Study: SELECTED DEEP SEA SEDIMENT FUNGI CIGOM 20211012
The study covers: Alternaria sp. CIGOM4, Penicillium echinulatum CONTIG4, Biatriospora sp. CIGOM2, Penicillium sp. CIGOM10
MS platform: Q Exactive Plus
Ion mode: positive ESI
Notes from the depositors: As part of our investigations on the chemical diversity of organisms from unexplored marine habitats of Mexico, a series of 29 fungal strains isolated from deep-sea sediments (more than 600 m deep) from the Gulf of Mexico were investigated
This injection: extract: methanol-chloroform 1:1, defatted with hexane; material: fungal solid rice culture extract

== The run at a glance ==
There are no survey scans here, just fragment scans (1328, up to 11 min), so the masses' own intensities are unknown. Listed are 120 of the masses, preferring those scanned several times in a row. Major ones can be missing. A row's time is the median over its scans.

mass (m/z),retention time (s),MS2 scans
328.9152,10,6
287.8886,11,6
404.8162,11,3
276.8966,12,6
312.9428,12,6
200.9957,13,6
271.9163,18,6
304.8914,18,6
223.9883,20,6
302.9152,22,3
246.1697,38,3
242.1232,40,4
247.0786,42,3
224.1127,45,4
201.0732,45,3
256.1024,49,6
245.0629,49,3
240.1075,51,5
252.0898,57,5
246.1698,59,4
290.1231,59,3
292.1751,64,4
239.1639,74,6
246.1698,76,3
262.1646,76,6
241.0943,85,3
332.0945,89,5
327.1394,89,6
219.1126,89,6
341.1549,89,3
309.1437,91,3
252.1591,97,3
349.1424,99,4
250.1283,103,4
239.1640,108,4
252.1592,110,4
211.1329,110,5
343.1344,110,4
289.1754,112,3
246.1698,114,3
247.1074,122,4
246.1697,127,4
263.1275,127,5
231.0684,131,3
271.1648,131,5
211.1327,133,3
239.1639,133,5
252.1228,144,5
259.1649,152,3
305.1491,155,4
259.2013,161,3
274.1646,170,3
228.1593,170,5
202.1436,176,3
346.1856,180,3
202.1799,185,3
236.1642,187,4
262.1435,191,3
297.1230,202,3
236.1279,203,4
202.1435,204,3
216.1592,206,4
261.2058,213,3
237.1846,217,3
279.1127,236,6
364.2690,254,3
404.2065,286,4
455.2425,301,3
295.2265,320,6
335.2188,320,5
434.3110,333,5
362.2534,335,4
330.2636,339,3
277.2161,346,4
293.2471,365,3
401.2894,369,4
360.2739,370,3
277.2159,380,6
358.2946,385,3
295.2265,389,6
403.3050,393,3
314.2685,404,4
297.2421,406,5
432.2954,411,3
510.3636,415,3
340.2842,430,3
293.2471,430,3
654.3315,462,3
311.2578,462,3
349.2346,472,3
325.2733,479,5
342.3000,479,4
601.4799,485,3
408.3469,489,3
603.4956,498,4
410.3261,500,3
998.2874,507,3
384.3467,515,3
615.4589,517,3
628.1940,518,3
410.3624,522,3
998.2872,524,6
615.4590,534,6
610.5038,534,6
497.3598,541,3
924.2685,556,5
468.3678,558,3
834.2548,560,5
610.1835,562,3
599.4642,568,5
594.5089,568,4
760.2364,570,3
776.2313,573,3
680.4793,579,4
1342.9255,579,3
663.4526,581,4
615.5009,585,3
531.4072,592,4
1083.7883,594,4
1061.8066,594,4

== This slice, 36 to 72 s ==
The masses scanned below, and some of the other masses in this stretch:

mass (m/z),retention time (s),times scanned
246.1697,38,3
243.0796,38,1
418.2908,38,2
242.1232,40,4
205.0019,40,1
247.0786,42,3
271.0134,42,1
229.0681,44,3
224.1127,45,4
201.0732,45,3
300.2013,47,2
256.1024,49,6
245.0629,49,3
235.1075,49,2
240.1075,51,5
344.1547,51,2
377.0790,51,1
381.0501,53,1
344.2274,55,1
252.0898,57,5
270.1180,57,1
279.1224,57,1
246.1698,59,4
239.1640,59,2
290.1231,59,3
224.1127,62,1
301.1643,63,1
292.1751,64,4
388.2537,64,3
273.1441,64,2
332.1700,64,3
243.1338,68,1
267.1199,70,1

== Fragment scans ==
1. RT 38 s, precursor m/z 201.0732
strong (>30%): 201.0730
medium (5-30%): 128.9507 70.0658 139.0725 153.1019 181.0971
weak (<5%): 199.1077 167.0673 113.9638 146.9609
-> No annotation.

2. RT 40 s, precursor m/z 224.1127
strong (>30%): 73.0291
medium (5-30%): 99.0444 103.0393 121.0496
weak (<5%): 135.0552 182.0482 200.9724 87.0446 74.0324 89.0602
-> Likely formula C8H14O6 ([M+NH4]+, ion C8H18NO6+). Confidence 0.97.
Peak assignments: m/z 73.0291 C3H5O2+; m/z 99.0444 C5H7O2+; m/z 103.0393 C4H7O3+; m/z 121.0496 C4H9O4+

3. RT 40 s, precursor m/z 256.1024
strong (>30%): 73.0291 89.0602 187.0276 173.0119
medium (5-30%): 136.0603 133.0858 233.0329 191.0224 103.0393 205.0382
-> The ion is C8H18NO8+. A better scan would help confirm this. Confidence 0.94.
Peak assignments: m/z 73.0291 C3H5O2+; m/z 89.0602 C4H9O2+; m/z 103.0393 C4H7O3+; m/z 133.0858 C6H13O3+

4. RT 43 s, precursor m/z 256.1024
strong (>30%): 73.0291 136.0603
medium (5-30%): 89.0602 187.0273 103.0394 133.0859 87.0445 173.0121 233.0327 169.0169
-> The ion is C8H18NO8+. Confidence 0.94.
Peak assignments: m/z 73.0291 C3H5O2+; m/z 87.0445 C4H7O2+; m/z 89.0602 C4H9O2+; m/z 103.0394 C4H7O3+; m/z 133.0859 C6H13O3+

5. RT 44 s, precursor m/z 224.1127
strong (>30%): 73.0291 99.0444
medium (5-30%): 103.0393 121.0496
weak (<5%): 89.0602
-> Likely formula C8H14O6 ([M+NH4]+, ion C8H18NO6+). Confidence 0.97.
Peak assignments: m/z 73.0291 C3H5O2+; m/z 99.0444 C5H7O2+; m/z 103.0393 C4H7O3+; m/z 121.0496 C4H9O4+

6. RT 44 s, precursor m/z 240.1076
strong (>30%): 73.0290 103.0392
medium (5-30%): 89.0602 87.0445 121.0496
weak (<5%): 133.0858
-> Likely formula C8H14O7 ([M+NH4]+, ion C8H18NO7+). Confidence 0.97.
Candidates for C8H14O7 [M+NH4]+, with the chance of each: acetyloxymethoxymethoxymethoxymethyl acetate, CC(=O)OCOCOCOCOC(C)=O: 26%; O=C(CCO)OCOCOC(=O)CCO (in silico): 3%; O=CC(OCCO)OC(C=O)OCCO: 3%; not listed: 68%
Peak assignments: m/z 73.0290 C3H5O2+; m/z 87.0445 C4H7O2+; m/z 89.0602 C4H9O2+; m/z 103.0392 C4H7O3+; m/z 121.0496 C4H9O4+; m/z 133.0858 C6H13O3+

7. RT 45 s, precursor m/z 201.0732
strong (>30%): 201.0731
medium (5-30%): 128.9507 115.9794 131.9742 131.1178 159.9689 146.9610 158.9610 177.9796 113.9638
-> No annotation.

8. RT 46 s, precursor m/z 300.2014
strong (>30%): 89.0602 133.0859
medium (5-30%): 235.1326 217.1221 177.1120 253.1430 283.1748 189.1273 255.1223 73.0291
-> Tentatively Hexaethylene glycol, OCCOCCOCCOCCOCCOCCO (C12H26O7, [M+NH4]+). Confidence 0.56.
Candidates for C12H26O7 [M+NH4]+, with the chance of each: Hexaethylene glycol, OCCOCCOCCOCCOCCOCCO: 56%; not listed: 44%
Peak assignments: m/z 73.0291 C3H5O2+; m/z 89.0602 C4H9O2+; m/z 133.0859 C6H13O3+; m/z 283.1748 C12H27O7+

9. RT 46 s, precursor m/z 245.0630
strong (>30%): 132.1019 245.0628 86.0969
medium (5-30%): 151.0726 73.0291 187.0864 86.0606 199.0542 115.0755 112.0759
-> Appears at about the same time as scan 6, and together they fit one molecule, C8H14O7, as [M+NH4]+ there and [M+Na]+ here. Going by this scan only: Low-mass fragments fit 115.0755 C6H11O2+.

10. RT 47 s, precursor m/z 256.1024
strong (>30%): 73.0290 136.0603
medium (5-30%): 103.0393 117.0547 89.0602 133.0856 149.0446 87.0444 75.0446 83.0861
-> The ion is C8H18NO8+. Confidence 0.94.
Peak assignments: m/z 73.0290 C3H5O2+; m/z 75.0446 C3H7O2+; m/z 83.0861 C6H11+; m/z 87.0444 C4H7O2+; m/z 89.0602 C4H9O2+; m/z 103.0393 C4H7O3+; m/z 117.0547 C5H9O3+; m/z 133.0856 C6H13O3+; m/z 149.0446 C5H9O5+

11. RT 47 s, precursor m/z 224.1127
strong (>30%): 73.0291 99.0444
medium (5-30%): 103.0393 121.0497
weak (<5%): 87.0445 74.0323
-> Likely formula C8H14O6 ([M+NH4]+, ion C8H18NO6+). Confidence 0.98.
Peak assignments: m/z 73.0291 C3H5O2+; m/z 99.0444 C5H7O2+; m/z 103.0393 C4H7O3+; m/z 121.0497 C4H9O4+

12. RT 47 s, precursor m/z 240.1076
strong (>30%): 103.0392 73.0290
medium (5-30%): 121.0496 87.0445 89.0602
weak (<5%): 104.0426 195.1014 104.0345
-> Likely formula C8H14O7 ([M+NH4]+, ion C8H18NO7+). Confidence 0.98.
Candidates for C8H14O7 [M+NH4]+, with the chance of each: acetyloxymethoxymethoxymethoxymethyl acetate, CC(=O)OCOCOCOCOC(C)=O: 26%; O=C(CCO)OCOCOC(=O)CCO (in silico): 3%; O=CC(OCCO)OC(C=O)OCCO: 3%; not listed: 68%
Peak assignments: m/z 73.0290 C3H5O2+; m/z 87.0445 C4H7O2+; m/z 89.0602 C4H9O2+; m/z 103.0392 C4H7O3+; m/z 121.0496 C4H9O4+

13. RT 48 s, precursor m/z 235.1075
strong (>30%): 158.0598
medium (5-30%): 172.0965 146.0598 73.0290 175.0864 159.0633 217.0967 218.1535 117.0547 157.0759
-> Tentatively Bacilsubteramide A, CC(=O)NCCC1(O)C(=O)Nc2ccccc21 (C12H14N2O3, [M+H]+). Confidence 0.66.
Candidates for C12H14N2O3 [M+H]+, with the chance of each: Bacilsubteramide A, CC(=O)NCCC1(O)C(=O)Nc2ccccc21: 66%; not listed: 34%
Peak assignments: m/z 73.0290 C3H5O2+; m/z 117.0547 C5H9O3+; m/z 146.0598 C9H8NO+; m/z 157.0759 C10H9N2+; m/z 158.0598 C10H8NO+; m/z 175.0864 C10H11N2O+; m/z 217.0967 C12H13N2O2+

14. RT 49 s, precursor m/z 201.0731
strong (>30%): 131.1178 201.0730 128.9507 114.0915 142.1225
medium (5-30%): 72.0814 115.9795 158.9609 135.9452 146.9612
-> No annotation.

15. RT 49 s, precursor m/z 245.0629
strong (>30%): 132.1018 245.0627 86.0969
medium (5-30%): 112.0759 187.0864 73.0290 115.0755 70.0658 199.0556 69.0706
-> Comes out with scan 6, and together they fit one molecule, C8H14O7, as [M+NH4]+ there and [M+Na]+ here. Without that clue: Low-mass fragments fit 115.0755 C6H11O2+.

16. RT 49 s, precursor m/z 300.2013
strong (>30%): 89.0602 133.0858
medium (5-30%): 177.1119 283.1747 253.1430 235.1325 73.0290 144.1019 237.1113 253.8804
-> [M+NH4]+ of C12H26O7, probably Hexaethylene glycol, OCCOCCOCCOCCOCCOCCO. Confidence 0.89. Class: Organooxygen compounds.
Candidates for C12H26O7 [M+NH4]+, with the chance of each: Hexaethylene glycol, OCCOCCOCCOCCOCCOCCO: 89%; not listed: 11%
Peak assignments: m/z 73.0290 C3H5O2+; m/z 89.0602 C4H9O2+ (piece *CCOCCO); m/z 133.0858 C6H13O3+ (piece *CCOCCOCCO); m/z 283.1747 C12H27O7+

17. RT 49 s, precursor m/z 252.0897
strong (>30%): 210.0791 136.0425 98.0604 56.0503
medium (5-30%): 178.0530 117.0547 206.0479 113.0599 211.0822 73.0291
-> Tentatively ethyl 2-acetamido-4-methylsulfonylbutanoate, CCOC(=O)C(CCS(C)(=O)=O)NC(C)=O (C9H17NO5S, [M+H]+). Confidence 0.70.
Candidates for C9H17NO5S [M+H]+, with the chance of each: ethyl 2-acetamido-4-methylsulfonylbutanoate, CCOC(=O)C(CCS(C)(=O)=O)NC(C)=O: 70%; not listed: 30%
Peak assignments: m/z 56.0503 C3H6N+; m/z 73.0291 C3H5O2+; m/z 98.0604 C5H8NO+; m/z 113.0599 C6H9O2+; m/z 117.0547 C5H9O3+; m/z 136.0425 C4H10NO2S+; m/z 178.0530 C6H12NO3S+; m/z 206.0479 C7H12NO4S+; m/z 210.0791 C7H16NO4S+

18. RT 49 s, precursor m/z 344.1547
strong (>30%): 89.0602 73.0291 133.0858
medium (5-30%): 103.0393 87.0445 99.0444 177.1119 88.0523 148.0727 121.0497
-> Low-mass fragments fit 133.0858 C6H13O3+, 121.0497 C4H9O4+, 103.0393 C4H7O3+, 99.0444 C5H7O2+, 89.0602 C4H9O2+, 87.0445 C4H7O2+. Commonly read as 133.0858 (polyethylene glycol unit), 89.0602 (polyethylene glycol unit), though other structures fit.

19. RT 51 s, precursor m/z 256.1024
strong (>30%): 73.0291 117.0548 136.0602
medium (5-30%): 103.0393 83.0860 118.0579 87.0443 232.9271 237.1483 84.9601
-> The ion is C8H18NO8+. Confidence 0.96.
Peak assignments: m/z 73.0291 C3H5O2+; m/z 83.0860 C6H11+; m/z 87.0443 C4H7O2+; m/z 103.0393 C4H7O3+; m/z 117.0548 C5H9O3+

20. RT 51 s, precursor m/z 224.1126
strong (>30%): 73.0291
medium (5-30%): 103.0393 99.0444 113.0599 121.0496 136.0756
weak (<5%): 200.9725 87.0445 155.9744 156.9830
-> Likely formula C8H14O6 ([M+NH4]+, ion C8H18NO6+). Confidence 0.97.
Peak assignments: m/z 73.0291 C3H5O2+; m/z 99.0444 C5H7O2+; m/z 103.0393 C4H7O3+; m/z 113.0599 C6H9O2+; m/z 121.0496 C4H9O4+

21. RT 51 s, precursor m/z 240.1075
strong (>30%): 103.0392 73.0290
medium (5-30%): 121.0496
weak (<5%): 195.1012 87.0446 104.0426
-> Likely formula C8H14O7 ([M+NH4]+, ion C8H18NO7+). Confidence 0.98.
Candidates for C8H14O7 [M+NH4]+, with the chance of each: acetyloxymethoxymethoxymethoxymethyl acetate, CC(=O)OCOCOCOCOC(C)=O: 26%; O=C(CCO)OCOCOC(=O)CCO (in silico): 3%; O=CC(OCCO)OC(C=O)OCCO: 3%; not listed: 68%
Peak assignments: m/z 73.0290 C3H5O2+; m/z 87.0446 C4H7O2+; m/z 103.0392 C4H7O3+; m/z 121.0496 C4H9O4+

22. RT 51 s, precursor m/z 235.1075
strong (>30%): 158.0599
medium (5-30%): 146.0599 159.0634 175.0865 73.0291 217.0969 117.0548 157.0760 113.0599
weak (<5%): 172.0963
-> Tentatively Bacilsubteramide A, CC(=O)NCCC1(O)C(=O)Nc2ccccc21 (C12H14N2O3, [M+H]+). Confidence 0.68.
Candidates for C12H14N2O3 [M+H]+, with the chance of each: Bacilsubteramide A, CC(=O)NCCC1(O)C(=O)Nc2ccccc21: 68%; not listed: 32%
Peak assignments: m/z 73.0291 C3H5O2+; m/z 113.0599 C6H9O2+; m/z 117.0548 C5H9O3+; m/z 146.0599 C9H8NO+; m/z 157.0760 C10H9N2+; m/z 158.0599 C10H8NO+; m/z 175.0865 C10H11N2O+; m/z 217.0969 C12H13N2O2+

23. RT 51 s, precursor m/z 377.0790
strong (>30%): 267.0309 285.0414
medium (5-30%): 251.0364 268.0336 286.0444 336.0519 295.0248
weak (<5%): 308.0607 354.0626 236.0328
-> Candidate ion formulas, none certain: C18H18FN2O2S2+ 0.14.

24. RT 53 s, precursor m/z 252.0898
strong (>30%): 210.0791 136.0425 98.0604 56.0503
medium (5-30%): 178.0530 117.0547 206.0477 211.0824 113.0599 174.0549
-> Tentatively ethyl 2-acetamido-4-methylsulfonylbutanoate, CCOC(=O)C(CCS(C)(=O)=O)NC(C)=O (C9H17NO5S, [M+H]+). Confidence 0.70. Class: Carboxylic acids and derivatives.
Candidates for C9H17NO5S [M+H]+, with the chance of each: ethyl 2-acetamido-4-methylsulfonylbutanoate, CCOC(=O)C(CCS(C)(=O)=O)NC(C)=O: 70%; not listed: 30%
Peak assignments: m/z 56.0503 C3H6N+; m/z 98.0604 C5H8NO+; m/z 113.0599 C6H9O2+; m/z 117.0547 C5H9O3+; m/z 136.0425 C4H10NO2S+; m/z 178.0530 C6H12NO3S+; m/z 206.0477 C7H12NO4S+; m/z 210.0791 C7H16NO4S+

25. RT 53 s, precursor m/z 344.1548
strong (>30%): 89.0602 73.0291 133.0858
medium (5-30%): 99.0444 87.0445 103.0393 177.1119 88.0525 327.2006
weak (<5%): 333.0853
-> Low-mass fragments fit 133.0858 C6H13O3+, 103.0393 C4H7O3+, 99.0444 C5H7O2+, 89.0602 C4H9O2+, 87.0445 C4H7O2+. Commonly read as 133.0858 (polyethylene glycol unit), 89.0602 (polyethylene glycol unit), though other structures fit.

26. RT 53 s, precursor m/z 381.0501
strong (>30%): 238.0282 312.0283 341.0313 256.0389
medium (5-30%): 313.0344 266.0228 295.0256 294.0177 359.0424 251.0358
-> Unknown.

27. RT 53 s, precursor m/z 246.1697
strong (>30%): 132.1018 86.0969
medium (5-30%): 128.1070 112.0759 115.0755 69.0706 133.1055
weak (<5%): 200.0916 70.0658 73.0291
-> The ion is C12H24NO4+. Confidence 1.00. Class: Carboxylic acids and derivatives.
Peak assignments: m/z 69.0706 C5H9+; m/z 70.0658 C4H8N+; m/z 73.0291 C3H5O2+; m/z 86.0969 C5H12N+; m/z 112.0759 C6H10NO+; m/z 115.0755 C6H11O2+; m/z 128.1070 C7H14NO+; m/z 132.1018 C6H14NO2+

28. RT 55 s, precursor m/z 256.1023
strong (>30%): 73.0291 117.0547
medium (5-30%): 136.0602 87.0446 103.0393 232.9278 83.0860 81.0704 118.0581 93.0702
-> The ion is C8H18NO8+. Confidence 0.96.
Peak assignments: m/z 73.0291 C3H5O2+; m/z 81.0704 C6H9+; m/z 83.0860 C6H11+; m/z 87.0446 C4H7O2+; m/z 93.0702 C7H9+; m/z 103.0393 C4H7O3+; m/z 117.0547 C5H9O3+

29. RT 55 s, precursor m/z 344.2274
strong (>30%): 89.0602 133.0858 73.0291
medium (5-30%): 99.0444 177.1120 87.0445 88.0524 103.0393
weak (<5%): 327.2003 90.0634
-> [M+NH4]+ of C14H30O8: heptaethylene glycol, OCCOCCOCCOCCOCCOCCOCCO. Confidence 0.91.
Candidates for C14H30O8 [M+NH4]+, with the chance of each: heptaethylene glycol, OCCOCCOCCOCCOCCOCCOCCO: 91%; not listed: 9%
Peak assignments: m/z 73.0291 C3H5O2+; m/z 87.0445 C4H7O2+; m/z 89.0602 C4H9O2+ (piece *CCOCCO); m/z 99.0444 C5H7O2+; m/z 103.0393 C4H7O3+; m/z 133.0858 C6H13O3+ (piece *CCOCCOCCO); m/z 177.1120 C8H17O4+ (piece *CCOCCOCCOCCO)

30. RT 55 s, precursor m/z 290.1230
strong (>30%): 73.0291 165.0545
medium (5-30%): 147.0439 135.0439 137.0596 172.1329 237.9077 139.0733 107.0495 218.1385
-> Likely formula C12H16O7 ([M+NH4]+, ion C12H20NO7+). Confidence 0.96.
Peak assignments: m/z 73.0291 C3H5O2+; m/z 107.0495 C7H7O+; m/z 135.0439 C8H7O2+; m/z 137.0596 C8H9O2+; m/z 147.0439 C9H7O2+; m/z 165.0545 C9H9O3+; m/z 172.1329 C9H18NO2+; m/z 218.1385 C10H20NO4+

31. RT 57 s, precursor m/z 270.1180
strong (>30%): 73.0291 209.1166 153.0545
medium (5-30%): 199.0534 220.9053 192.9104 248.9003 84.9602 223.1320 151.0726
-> No annotation.

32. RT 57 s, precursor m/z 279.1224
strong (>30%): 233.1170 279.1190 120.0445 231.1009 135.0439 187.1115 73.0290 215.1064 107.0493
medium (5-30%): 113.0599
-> Mass differences fit CH2O2 to 233.1170, CH2O2 + H2O to 215.1064. Low-mass fragments fit 113.0599 C6H9O2+, 107.0493 C7H7O+.

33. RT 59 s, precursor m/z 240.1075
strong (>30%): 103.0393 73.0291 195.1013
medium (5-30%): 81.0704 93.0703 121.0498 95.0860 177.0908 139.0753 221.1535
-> Best ion formula, uncertain: C8H18NO7+. Confidence 0.54.
Peak assignments: m/z 73.0291 C3H5O2+; m/z 81.0704 C6H9+; m/z 93.0703 C7H9+; m/z 95.0860 C7H11+; m/z 103.0393 C4H7O3+; m/z 121.0498 C4H9O4+

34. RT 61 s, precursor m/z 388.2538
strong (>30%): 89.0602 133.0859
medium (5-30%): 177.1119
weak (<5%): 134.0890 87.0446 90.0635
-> [M+NH4]+ of C16H34O9: Octaethylene glycol, OCCOCCOCCOCCOCCOCCOCCOCCO. Confidence 0.90.
Candidates for C16H34O9 [M+NH4]+, with the chance of each: Octaethylene glycol, OCCOCCOCCOCCOCCOCCOCCOCCO: 90%; not listed: 10%
Peak assignments: m/z 87.0446 C4H7O2+; m/z 89.0602 C4H9O2+ (piece *CCOCCO); m/z 133.0859 C6H13O3+ (piece *CCOCCOCCO); m/z 177.1119 C8H17O4+ (piece *CCOCCOCCOCCO)

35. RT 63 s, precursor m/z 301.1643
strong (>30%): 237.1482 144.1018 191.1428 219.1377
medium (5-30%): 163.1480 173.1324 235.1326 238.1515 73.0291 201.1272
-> Likely formula C15H24O6 ([M+H]+, ion C15H25O6+). Confidence 0.95.
Peak assignments: m/z 73.0291 C3H5O2+; m/z 163.1480 C12H19+; m/z 173.1324 C13H17+; m/z 191.1428 C13H19O+; m/z 201.1272 C14H17O+; m/z 219.1377 C14H19O2+; m/z 235.1326 C14H19O3+; m/z 237.1482 C14H21O3+

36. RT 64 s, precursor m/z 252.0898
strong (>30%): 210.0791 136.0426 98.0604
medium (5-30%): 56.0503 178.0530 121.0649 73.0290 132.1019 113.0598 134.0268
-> Tentatively ethyl 2-acetamido-4-methylsulfonylbutanoate, CCOC(=O)C(CCS(C)(=O)=O)NC(C)=O (C9H17NO5S, [M+H]+). Confidence 0.67.
Candidates for C9H17NO5S [M+H]+, with the chance of each: ethyl 2-acetamido-4-methylsulfonylbutanoate, CCOC(=O)C(CCS(C)(=O)=O)NC(C)=O: 67%; not listed: 33%
Peak assignments: m/z 56.0503 C3H6N+; m/z 73.0290 C3H5O2+; m/z 98.0604 C5H8NO+; m/z 113.0598 C6H9O2+; m/z 121.0649 C8H9O+; m/z 132.1019 C6H14NO2+; m/z 134.0268 C4H8NO2S+; m/z 136.0426 C4H10NO2S+; m/z 178.0530 C6H12NO3S+; m/z 210.0791 C7H16NO4S+

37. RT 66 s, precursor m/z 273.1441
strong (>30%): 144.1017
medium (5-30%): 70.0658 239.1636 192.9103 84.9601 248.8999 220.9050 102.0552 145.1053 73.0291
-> Best ion formula, uncertain: C12H21N2O5+. Confidence 0.69. Class: Carboxylic acids and derivatives.
Candidates for C12H20N2O5 [M+H]+, with the chance of each: CCOC(=O)C1CCCN1C(=O)C(CO)NC(C)=O (in silico): 13%; not listed: 87%
Peak assignments: m/z 70.0658 C4H8N+; m/z 73.0291 C3H5O2+; m/z 102.0552 C4H8NO2+; m/z 144.1017 C7H14NO2+

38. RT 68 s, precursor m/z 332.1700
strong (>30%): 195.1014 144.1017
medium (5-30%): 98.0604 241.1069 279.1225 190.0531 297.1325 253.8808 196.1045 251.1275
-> The ion is C15H26NO7+. Confidence 0.97.
Peak assignments: m/z 195.1014 C11H15O3+; m/z 241.1069 C12H17O5+; m/z 251.1275 C14H19O4+; m/z 279.1225 C15H19O5+

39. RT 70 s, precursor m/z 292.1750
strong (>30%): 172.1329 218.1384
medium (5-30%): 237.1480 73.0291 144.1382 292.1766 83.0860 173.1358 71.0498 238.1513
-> Best ion formula, uncertain: C13H26NO6+. Confidence 0.53.
Peak assignments: m/z 71.0498 C4H7O+; m/z 73.0291 C3H5O2+; m/z 83.0860 C6H11+; m/z 144.1382 C8H18NO+; m/z 172.1329 C9H18NO2+; m/z 218.1384 C10H20NO4+; m/z 292.1766 C13H26NO6+ (precursor)

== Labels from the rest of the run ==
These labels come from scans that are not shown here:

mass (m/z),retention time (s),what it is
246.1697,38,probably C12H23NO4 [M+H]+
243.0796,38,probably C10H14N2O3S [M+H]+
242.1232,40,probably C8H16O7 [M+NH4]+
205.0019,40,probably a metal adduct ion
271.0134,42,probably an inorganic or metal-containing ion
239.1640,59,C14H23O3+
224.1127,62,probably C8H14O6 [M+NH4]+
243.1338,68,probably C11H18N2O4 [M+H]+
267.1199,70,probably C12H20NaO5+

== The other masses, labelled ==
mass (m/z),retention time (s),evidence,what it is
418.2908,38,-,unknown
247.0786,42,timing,probably [M+Na]+ of the molecule that gives 242.1232 (C8H16O7)
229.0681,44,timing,probably [M+Na]+ of the molecule that gives 224.1127 (C8H14O6)
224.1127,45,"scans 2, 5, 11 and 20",probably C8H14O6 [M+NH4]+
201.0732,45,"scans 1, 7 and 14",unknown
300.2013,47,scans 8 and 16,"likely Hexaethylene glycol, C12H26O7 [M+NH4]+, usually a lab contaminant"
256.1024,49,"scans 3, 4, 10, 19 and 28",probably C8H18NO8+
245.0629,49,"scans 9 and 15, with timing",probably [M+Na]+ of the molecule that gives 240.1075 (C8H14O7)
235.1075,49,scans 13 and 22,"tentatively Bacilsubteramide A, C12H14N2O3 [M+H]+"
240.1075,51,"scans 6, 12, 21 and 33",probably C8H14O7 [M+NH4]+
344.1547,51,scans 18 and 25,unknown
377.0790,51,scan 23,unknown
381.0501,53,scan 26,unknown
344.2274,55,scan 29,"heptaethylene glycol, C14H30O8 [M+NH4]+, usually a lab contaminant"
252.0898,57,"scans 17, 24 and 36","tentatively ethyl 2-acetamido-4-methylsulfonylbutanoate, C9H17NO5S [M+H]+"
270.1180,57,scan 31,unknown
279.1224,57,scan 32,unknown
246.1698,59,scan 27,C12H24NO4+
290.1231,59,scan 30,probably C12H16O7 [M+NH4]+
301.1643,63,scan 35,probably C15H24O6 [M+H]+
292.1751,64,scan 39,tentatively C13H26NO6+
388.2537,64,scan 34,"Octaethylene glycol, C16H34O9 [M+NH4]+, usually a lab contaminant"
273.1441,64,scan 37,tentatively C12H21N2O5+
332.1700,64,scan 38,C15H26NO7+

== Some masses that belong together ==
- At 40 s, 2 masses probably come from one molecule, C8H16O7: 242.1232 [M+NH4]+ and 247.0786 [M+Na]+.
- At 45 s, 2 masses probably come from one molecule, C8H14O6: 224.1127 [M+NH4]+ and 229.0681 [M+Na]+.
- At 51 s, 2 masses probably come from one molecule, C8H14O7: 240.1075 [M+NH4]+ and 245.0629 [M+Na]+.